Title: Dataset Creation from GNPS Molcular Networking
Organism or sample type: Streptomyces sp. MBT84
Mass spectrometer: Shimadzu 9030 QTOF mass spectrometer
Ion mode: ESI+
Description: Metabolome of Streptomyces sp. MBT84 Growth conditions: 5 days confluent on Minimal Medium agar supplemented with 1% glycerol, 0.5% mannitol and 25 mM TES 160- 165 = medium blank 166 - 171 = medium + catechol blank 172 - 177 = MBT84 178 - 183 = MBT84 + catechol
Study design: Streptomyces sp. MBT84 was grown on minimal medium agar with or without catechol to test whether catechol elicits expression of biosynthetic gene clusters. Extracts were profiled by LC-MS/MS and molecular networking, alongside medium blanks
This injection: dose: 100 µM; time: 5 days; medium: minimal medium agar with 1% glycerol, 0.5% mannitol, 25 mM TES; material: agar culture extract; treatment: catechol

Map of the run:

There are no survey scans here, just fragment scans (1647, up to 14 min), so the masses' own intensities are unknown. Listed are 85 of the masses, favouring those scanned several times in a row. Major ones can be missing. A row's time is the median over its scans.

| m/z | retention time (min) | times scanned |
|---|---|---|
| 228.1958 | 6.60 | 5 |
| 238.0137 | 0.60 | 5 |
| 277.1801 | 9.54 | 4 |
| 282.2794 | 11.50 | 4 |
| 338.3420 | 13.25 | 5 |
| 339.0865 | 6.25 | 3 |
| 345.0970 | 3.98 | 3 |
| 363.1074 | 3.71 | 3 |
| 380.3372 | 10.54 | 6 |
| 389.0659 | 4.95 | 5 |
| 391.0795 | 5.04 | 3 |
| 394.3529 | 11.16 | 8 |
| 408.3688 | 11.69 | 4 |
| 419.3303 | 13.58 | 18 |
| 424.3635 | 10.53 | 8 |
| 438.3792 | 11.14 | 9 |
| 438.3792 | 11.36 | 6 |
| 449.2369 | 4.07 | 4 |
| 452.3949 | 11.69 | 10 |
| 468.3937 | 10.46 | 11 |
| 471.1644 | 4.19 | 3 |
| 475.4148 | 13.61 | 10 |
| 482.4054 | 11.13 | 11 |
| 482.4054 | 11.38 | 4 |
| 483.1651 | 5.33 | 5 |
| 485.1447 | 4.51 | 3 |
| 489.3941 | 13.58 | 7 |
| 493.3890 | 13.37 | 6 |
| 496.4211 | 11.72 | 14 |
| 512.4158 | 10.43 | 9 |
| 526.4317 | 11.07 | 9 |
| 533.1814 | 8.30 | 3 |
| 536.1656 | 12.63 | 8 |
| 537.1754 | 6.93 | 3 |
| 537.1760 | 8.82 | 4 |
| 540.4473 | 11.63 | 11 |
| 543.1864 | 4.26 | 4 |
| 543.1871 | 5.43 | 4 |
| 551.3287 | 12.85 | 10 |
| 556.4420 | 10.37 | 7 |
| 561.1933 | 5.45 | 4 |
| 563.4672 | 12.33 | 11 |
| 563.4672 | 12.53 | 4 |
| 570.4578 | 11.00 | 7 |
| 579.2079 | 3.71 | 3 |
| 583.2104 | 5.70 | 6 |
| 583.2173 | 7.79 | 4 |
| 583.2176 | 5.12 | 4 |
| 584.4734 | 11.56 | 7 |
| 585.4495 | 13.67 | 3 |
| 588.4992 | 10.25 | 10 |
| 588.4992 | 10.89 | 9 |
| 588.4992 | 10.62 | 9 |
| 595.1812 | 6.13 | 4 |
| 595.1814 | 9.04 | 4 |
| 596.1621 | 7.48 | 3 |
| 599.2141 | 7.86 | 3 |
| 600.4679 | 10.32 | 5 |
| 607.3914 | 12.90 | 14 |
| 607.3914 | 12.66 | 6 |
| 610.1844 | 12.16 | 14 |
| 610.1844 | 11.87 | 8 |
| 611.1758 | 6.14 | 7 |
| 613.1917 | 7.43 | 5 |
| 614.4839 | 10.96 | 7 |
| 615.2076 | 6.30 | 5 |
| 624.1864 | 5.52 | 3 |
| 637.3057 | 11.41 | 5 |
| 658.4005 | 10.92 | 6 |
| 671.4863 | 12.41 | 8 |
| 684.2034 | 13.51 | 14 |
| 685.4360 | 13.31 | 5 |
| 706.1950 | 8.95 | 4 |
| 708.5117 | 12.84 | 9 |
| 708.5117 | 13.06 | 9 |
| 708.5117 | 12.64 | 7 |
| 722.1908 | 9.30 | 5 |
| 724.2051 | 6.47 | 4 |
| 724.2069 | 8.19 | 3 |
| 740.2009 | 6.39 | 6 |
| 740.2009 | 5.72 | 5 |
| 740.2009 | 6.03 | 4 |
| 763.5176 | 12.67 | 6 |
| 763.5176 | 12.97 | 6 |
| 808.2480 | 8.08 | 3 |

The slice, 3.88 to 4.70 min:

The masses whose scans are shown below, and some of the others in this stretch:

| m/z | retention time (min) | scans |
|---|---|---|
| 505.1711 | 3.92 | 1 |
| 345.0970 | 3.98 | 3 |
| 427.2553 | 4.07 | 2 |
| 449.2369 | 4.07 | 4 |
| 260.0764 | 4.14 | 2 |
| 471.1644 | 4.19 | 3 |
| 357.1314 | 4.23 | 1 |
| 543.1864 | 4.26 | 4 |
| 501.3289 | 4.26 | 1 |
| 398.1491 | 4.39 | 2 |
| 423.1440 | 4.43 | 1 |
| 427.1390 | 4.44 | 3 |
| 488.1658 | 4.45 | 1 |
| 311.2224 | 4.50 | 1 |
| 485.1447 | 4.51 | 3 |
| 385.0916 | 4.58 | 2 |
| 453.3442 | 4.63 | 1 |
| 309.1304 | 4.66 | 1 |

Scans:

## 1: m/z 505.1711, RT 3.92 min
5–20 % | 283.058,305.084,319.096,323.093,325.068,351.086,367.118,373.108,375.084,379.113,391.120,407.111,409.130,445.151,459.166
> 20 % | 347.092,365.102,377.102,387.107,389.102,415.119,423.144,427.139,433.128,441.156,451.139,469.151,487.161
Ion formula probably C25H29O11+. Confidence 0.58.
Fragment ions:
  487.161 C25H27O10+ (H2O lost)
  469.151 C25H25O9+ (2 H2O lost)
  459.166 C24H27O9+ (CH2O2 lost)
  451.139 C25H23O8+ (3 H2O lost)
  445.151 C23H25O9+ (C2H4O2 lost)
  441.156 C24H25O8+ (CH2O2 + H2O lost)
  433.128 C25H21O7+
  427.139 C23H23O8+ (C2H6O3 lost)
  423.144 C24H23O7+
  415.119 C25H19O6+
  407.111 C23H19O7+
  389.102 C23H17O6+
  387.107 C20H19O8+
  377.102 C22H17O6+
  373.108 C23H17O5+
  367.118 C21H19O6+
Possible structures for C25H28O11 [M+H]+ (probability):
  Urdamycinone F, CC1OC(c2ccc3c(c2O)C(=O)C2=C(C3=O)C3(O)C(=O)CC(C)(O)CC3(O)CC2O)CC(O)C1O (0.29)
  Sergeolide, COC(=O)C12OCC34C(CC5C(C)C6=CC(=O)OC6=CC5(C)C3C(O)C1O)OC(=O)C(OC(C)=O)C24 (0.11)
  not listed (0.60)

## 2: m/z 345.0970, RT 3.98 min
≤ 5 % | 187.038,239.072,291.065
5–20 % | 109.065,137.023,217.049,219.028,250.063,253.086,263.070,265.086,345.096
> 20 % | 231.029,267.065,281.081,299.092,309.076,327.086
Ion formula C18H17O7+; adduct and structure open. Confidence 1.00.
Fragment ions:
  345.096 C18H17O7+ (precursor)
  327.086 C18H15O6+ (H2O lost)
  309.076 C18H13O5+ (2 H2O lost)
  299.092 C17H15O5+ (CH2O2 lost)
  291.065 C18H11O4+ (3 H2O lost)
  281.081 C17H13O4+ (CH2O2 + H2O lost)
  267.065 C16H11O4+ (C2H6O3 lost)
  265.086 C17H13O3+ (CH4O4 lost)
  263.070 C17H11O3+
  253.086 C16H13O3+ (C2H4O4 lost)
  231.029 C12H7O5+
  219.028 C11H7O5+
  217.049 C12H9O4+
  137.023 C7H5O3+
  109.065 C7H9O+

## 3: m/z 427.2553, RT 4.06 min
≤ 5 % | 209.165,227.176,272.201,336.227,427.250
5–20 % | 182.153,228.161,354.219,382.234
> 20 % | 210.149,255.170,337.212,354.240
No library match. Ranked ion formulas (unconfirmed): C20H35N4O6+ 0.29. Mass differences fit CH3NO to 382.234.

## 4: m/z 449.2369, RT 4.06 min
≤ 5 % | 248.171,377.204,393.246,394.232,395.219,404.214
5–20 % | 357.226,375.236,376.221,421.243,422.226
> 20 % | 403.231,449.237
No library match. Ranked ion formulas (unconfirmed): C20H34N4NaO6+ 0.19. Mass differences fit HCN to 422.226, CO to 421.243, CH2O2 to 403.231, C2H2O3 to 375.236.

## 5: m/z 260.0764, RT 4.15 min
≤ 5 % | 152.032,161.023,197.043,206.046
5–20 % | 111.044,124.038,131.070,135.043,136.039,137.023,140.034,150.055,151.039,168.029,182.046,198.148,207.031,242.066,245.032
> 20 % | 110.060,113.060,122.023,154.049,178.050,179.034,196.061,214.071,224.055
Ion C10H14NO7+, likely [M+H]+ of C10H13NO7; structure open. Confidence 0.92.
Fragment ions:
  242.066 C10H12NO6+ (H2O lost)
  224.055 C10H10NO5+ (2 H2O lost)
  214.071 C9H12NO5+ (CH2O2 lost)
  196.061 C9H10NO4+ (CH2O2 + H2O lost)
  182.046 C8H8NO4+ (C2H6O3 lost)
  179.034 C9H7O4+
  178.050 C9H8NO3+
  168.029 C7H6NO4+ (C3H8O3 lost)
  161.023 C9H5O3+
  154.049 C7H8NO3+
  151.039 C8H7O3+
  150.055 C8H8NO2+
  140.034 C6H6NO3+
  137.023 C7H5O3+
  136.039 C7H6NO2+
  135.043 C8H7O2+
  131.070 C6H11O3+
  124.038 C6H6NO2+
  122.023 C6H4NO2+
  113.060 C6H9O2+
  111.044 C6H7O2+
  110.060 C6H8NO+

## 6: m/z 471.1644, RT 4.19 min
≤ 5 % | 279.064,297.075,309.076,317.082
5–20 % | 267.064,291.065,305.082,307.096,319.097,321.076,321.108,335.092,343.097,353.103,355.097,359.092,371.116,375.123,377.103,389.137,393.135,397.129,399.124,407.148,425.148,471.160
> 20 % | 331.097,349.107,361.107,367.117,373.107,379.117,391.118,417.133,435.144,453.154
Ion formula C25H27O9+; adduct and structure open. Confidence 0.98.
Fragment ions:
  471.160 C25H27O9+ (precursor)
  453.154 C25H25O8+ (H2O lost)
  435.144 C25H23O7+ (2 H2O lost)
  417.133 C25H21O6+ (3 H2O lost)
  407.148 C24H23O6+ (CH2O2 + H2O lost)
  399.124 C25H19O5+
  397.129 C22H21O7+ (C3H6O2 lost)
  391.118 C23H19O6+
  389.137 C24H21O5+
  379.117 C22H19O6+ (C3H8O3 lost)
  377.103 C22H17O6+
  375.123 C23H19O5+
  373.107 C23H17O5+
  367.117 C21H19O6+
  361.107 C22H17O5+
  359.092 C22H15O5+
  355.097 C23H15O4+
  349.107 C21H17O5+
  343.097 C22H15O4+
  335.092 C20H15O5+
  321.076 C19H13O5+
  319.097 C20H15O4+
  309.076 C18H13O5+
  307.096 C19H15O4+
  305.082 C19H13O4+
  297.075 C17H13O5+
  291.065 C18H11O4+
  279.064 C17H11O4+
  267.064 C16H11O4+

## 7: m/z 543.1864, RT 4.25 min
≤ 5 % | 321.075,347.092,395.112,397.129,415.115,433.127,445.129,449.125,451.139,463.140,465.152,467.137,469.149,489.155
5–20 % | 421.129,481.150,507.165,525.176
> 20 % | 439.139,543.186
Ion formula probably C28H31O11+. Confidence 0.84.
Fragment ions:
  543.186 C28H31O11+ (precursor)
  525.176 C28H29O10+ (H2O lost)
  507.165 C28H27O9+ (2 H2O lost)
  489.155 C28H25O8+ (3 H2O lost)
  481.150 C26H25O9+ (C2H6O2 lost)
  469.149 C25H25O9+ (C3H6O2 lost)
  463.140 C26H23O8+
  451.139 C25H23O8+ (C3H8O3 lost)
  445.129 C26H21O7+
  439.139 C24H23O8+
  433.127 C25H21O7+
  421.129 C24H21O7+
  395.112 C22H19O7+
  347.092 C21H15O5+

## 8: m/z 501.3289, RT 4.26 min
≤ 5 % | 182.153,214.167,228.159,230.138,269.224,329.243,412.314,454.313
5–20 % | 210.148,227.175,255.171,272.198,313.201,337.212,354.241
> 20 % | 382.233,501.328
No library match. Ranked ion formulas (unconfirmed): C24H45N4O7+ 0.10.

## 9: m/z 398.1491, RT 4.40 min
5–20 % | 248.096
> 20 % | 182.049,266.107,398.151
Likely 2-Methylthioribosyl-trans-zeatin, CSc1nc(NCC=C(C)CO)c2ncn(C3OC(CO)C(O)C3O)c2n1 (C16H23N5O5S, [M+H]+). Confidence 0.71.
Fragment ions:
  398.151 C16H24N5O5S+ (precursor)
  266.107 C11H16N5OS+ (piece *n1cnc2c(NCC=C(C)CO)nc(SC)nc21)
  248.096 C11H14N5S+
  182.049 C6H8N5S+
Possible structures for C16H23N5O5S [M+H]+ (probability):
  2-Methylthioribosyl-trans-zeatin, CSc1nc(NCC=C(C)CO)c2ncn(C3OC(CO)C(O)C3O)c2n1 (0.71)
  not listed (0.29)

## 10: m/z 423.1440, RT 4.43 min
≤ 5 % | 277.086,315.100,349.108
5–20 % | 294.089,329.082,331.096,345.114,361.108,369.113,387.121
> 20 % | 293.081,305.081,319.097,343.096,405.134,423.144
Ion formula C24H23O7+; adduct and structure open. Confidence 1.00.
Fragment ions:
  423.144 C24H23O7+ (precursor)
  405.134 C24H21O6+ (H2O lost)
  387.121 C24H19O5+ (2 H2O lost)
  369.113 C24H17O4+ (3 H2O lost)
  361.108 C22H17O5+ (C2H6O2 lost)
  349.108 C21H17O5+ (C3H6O2 lost)
  343.096 C22H15O4+
  331.096 C21H15O4+ (C3H8O3 lost)
  329.082 C21H13O4+
  319.097 C20H15O4+
  315.100 C21H15O3+
  305.081 C19H13O4+
  293.081 C18H13O4+

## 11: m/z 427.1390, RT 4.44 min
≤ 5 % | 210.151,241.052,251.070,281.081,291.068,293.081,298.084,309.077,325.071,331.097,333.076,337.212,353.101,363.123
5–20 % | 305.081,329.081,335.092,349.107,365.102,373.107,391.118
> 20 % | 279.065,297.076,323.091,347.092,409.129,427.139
Ion formula C23H23O8+; adduct and structure open. Confidence 0.99.
Fragment ions:
  427.139 C23H23O8+ (precursor)
  409.129 C23H21O7+ (H2O lost)
  391.118 C23H19O6+ (2 H2O lost)
  373.107 C23H17O5+ (3 H2O lost)
  365.102 C21H17O6+ (C2H6O2 lost)
  363.123 C22H19O5+ (CH2O2 + H2O lost)
  353.101 C20H17O6+ (C3H6O2 lost)
  349.107 C21H17O5+ (C2H6O3 lost)
  347.092 C21H15O5+
  335.092 C20H15O5+ (C3H8O3 lost)
  333.076 C20H13O5+
  331.097 C21H15O4+
  329.081 C21H13O4+
  325.071 C18H13O6+
  323.091 C19H15O5+
  305.081 C19H13O4+
  297.076 C17H13O5+
  293.081 C18H13O4+
  281.081 C17H13O4+
  279.065 C17H11O4+
  251.070 C16H11O3+

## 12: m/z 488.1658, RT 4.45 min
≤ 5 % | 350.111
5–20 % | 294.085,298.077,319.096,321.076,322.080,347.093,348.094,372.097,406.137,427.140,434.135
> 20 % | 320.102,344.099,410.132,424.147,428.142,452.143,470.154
C22H21F3N7O3+ fits the precursor's mass; [M+H]+ of C22H20F3N7O3. Structure not assigned.
Fragment ions:
  470.154 C22H19F3N7O2+ (H2O lost)
  452.143 C22H17F3N7O+ (2 H2O lost)
  434.135 C22H15F3N7+ (3 H2O lost)
  428.142 C20H18F2N6O3+•
  424.147 C21H17F3N7+ (CH2O2 + H2O lost)
  406.137 C20H19F3N3O3+ (C2H2N4 lost)
  347.093 C19H12FN4O2+
  322.080 C15H11F3N3O2+
  319.096 C21H11N4+

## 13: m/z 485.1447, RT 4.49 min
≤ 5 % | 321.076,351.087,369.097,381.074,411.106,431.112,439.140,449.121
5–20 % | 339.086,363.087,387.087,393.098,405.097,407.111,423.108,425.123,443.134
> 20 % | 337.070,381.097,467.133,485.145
Ion formula C25H25O10+; adduct and structure open. Confidence 1.00.
Fragment ions:
  485.145 C25H25O10+ (precursor)
  467.133 C25H23O9+ (H2O lost)
  449.121 C25H21O8+ (2 H2O lost)
  443.134 C23H23O9+ (C2H2O lost)
  431.112 C25H19O7+ (3 H2O lost)
  425.123 C23H21O8+ (C2H4O2 lost)
  423.108 C23H19O8+ (C2H6O2 lost)
  411.106 C22H19O8+ (C3H6O2 lost)
  407.111 C23H19O7+ (C2H6O3 lost)
  405.097 C23H17O7+
  393.098 C22H17O7+ (C3H8O3 lost)
  387.087 C23H15O6+
  381.097 C21H17O7+
  381.074 C24H13O5+
  369.097 C20H17O7+
  363.087 C21H15O6+
  351.087 C20H15O6+
  339.086 C19H15O6+
  337.070 C19H13O6+
  321.076 C19H13O5+

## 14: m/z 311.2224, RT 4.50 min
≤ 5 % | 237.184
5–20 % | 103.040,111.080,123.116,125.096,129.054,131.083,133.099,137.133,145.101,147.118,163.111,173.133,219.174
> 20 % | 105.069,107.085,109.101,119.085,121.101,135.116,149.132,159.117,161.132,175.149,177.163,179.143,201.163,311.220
Ion formula C18H31O4+; adduct and structure open. Confidence 0.99.
Fragment ions:
  311.220 C18H31O4+ (precursor)
  219.174 C15H23O+ (C3H8O3 lost)
  201.163 C15H21+
  179.143 C12H19O+
  177.163 C13H21+
  175.149 C13H19+
  163.111 C11H15O+
  161.132 C12H17+
  159.117 C12H15+
  149.132 C11H17+
  147.118 C11H15+
  145.101 C11H13+
  137.133 C10H17+
  135.116 C10H15+
  129.054 C6H9O3+
  125.096 C8H13O+
  123.116 C9H15+
  121.101 C9H13+
  119.085 C9H11+
  111.080 C7H11O+
  109.101 C8H13+
  107.085 C8H11+
  105.069 C8H9+
  103.040 C4H7O3+

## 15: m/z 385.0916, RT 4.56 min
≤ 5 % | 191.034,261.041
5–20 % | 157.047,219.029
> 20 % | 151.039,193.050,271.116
Ion formula C20H17O8+; adduct and structure open. Confidence 1.00.
Fragment ions:
  219.029 C11H7O5+
  193.050 C10H9O4+
  191.034 C10H7O4+
  151.039 C8H7O3+

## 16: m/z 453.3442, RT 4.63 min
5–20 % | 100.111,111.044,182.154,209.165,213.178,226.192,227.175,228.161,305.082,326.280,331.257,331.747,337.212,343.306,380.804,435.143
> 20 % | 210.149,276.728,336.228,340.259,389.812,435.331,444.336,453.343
Ion C24H45N4O4+, likely [M+H]+ of C24H44N4O4; structure open.

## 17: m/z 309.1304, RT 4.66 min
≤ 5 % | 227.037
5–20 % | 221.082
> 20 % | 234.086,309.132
Ion formula probably C14H22NaO6+. This scan alone may not settle the call. Confidence 0.70.
Fragment ions:
  309.132 C14H22NaO6+ (precursor)
  234.086 C11H15NaO4+•
  221.082 C12H13O4+
Possible structures for C14H22O6 [M+Na]+ (probability):
  cyclohexyl cyclohexyloxycarbonyloxy carbonate, O=C(OOC(=O)OC1CCCCC1)OC1CCCCC1 (0.17)
  not listed (0.83)

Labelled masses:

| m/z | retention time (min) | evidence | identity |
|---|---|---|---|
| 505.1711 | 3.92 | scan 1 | tentatively C25H29O11+ |
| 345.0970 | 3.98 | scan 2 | C18H17O7+ |
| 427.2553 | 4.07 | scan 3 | unassigned |
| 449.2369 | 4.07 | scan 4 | unassigned |
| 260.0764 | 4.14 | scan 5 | probably C10H13NO7 [M+H]+ |
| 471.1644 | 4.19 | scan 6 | C25H27O9+ |
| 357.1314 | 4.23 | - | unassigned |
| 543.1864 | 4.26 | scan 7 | tentatively C28H31O11+ |
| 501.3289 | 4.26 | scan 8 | unassigned |
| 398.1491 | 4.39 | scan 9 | likely 2-Methylthioribosyl-trans-zeatin, C16H23N5O5S [M+H]+ |
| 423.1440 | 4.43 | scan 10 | C24H23O7+ |
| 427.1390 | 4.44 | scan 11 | C23H23O8+ |
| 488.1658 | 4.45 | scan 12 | probably C22H20F3N7O3 [M+H]+ |
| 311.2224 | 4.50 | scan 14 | C18H31O4+ |
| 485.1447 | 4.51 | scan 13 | C25H25O10+ |
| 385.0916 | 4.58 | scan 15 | C20H17O8+ |
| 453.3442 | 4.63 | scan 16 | probably C24H44N4O4 [M+H]+ |
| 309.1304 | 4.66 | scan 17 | tentatively C14H22NaO6+ |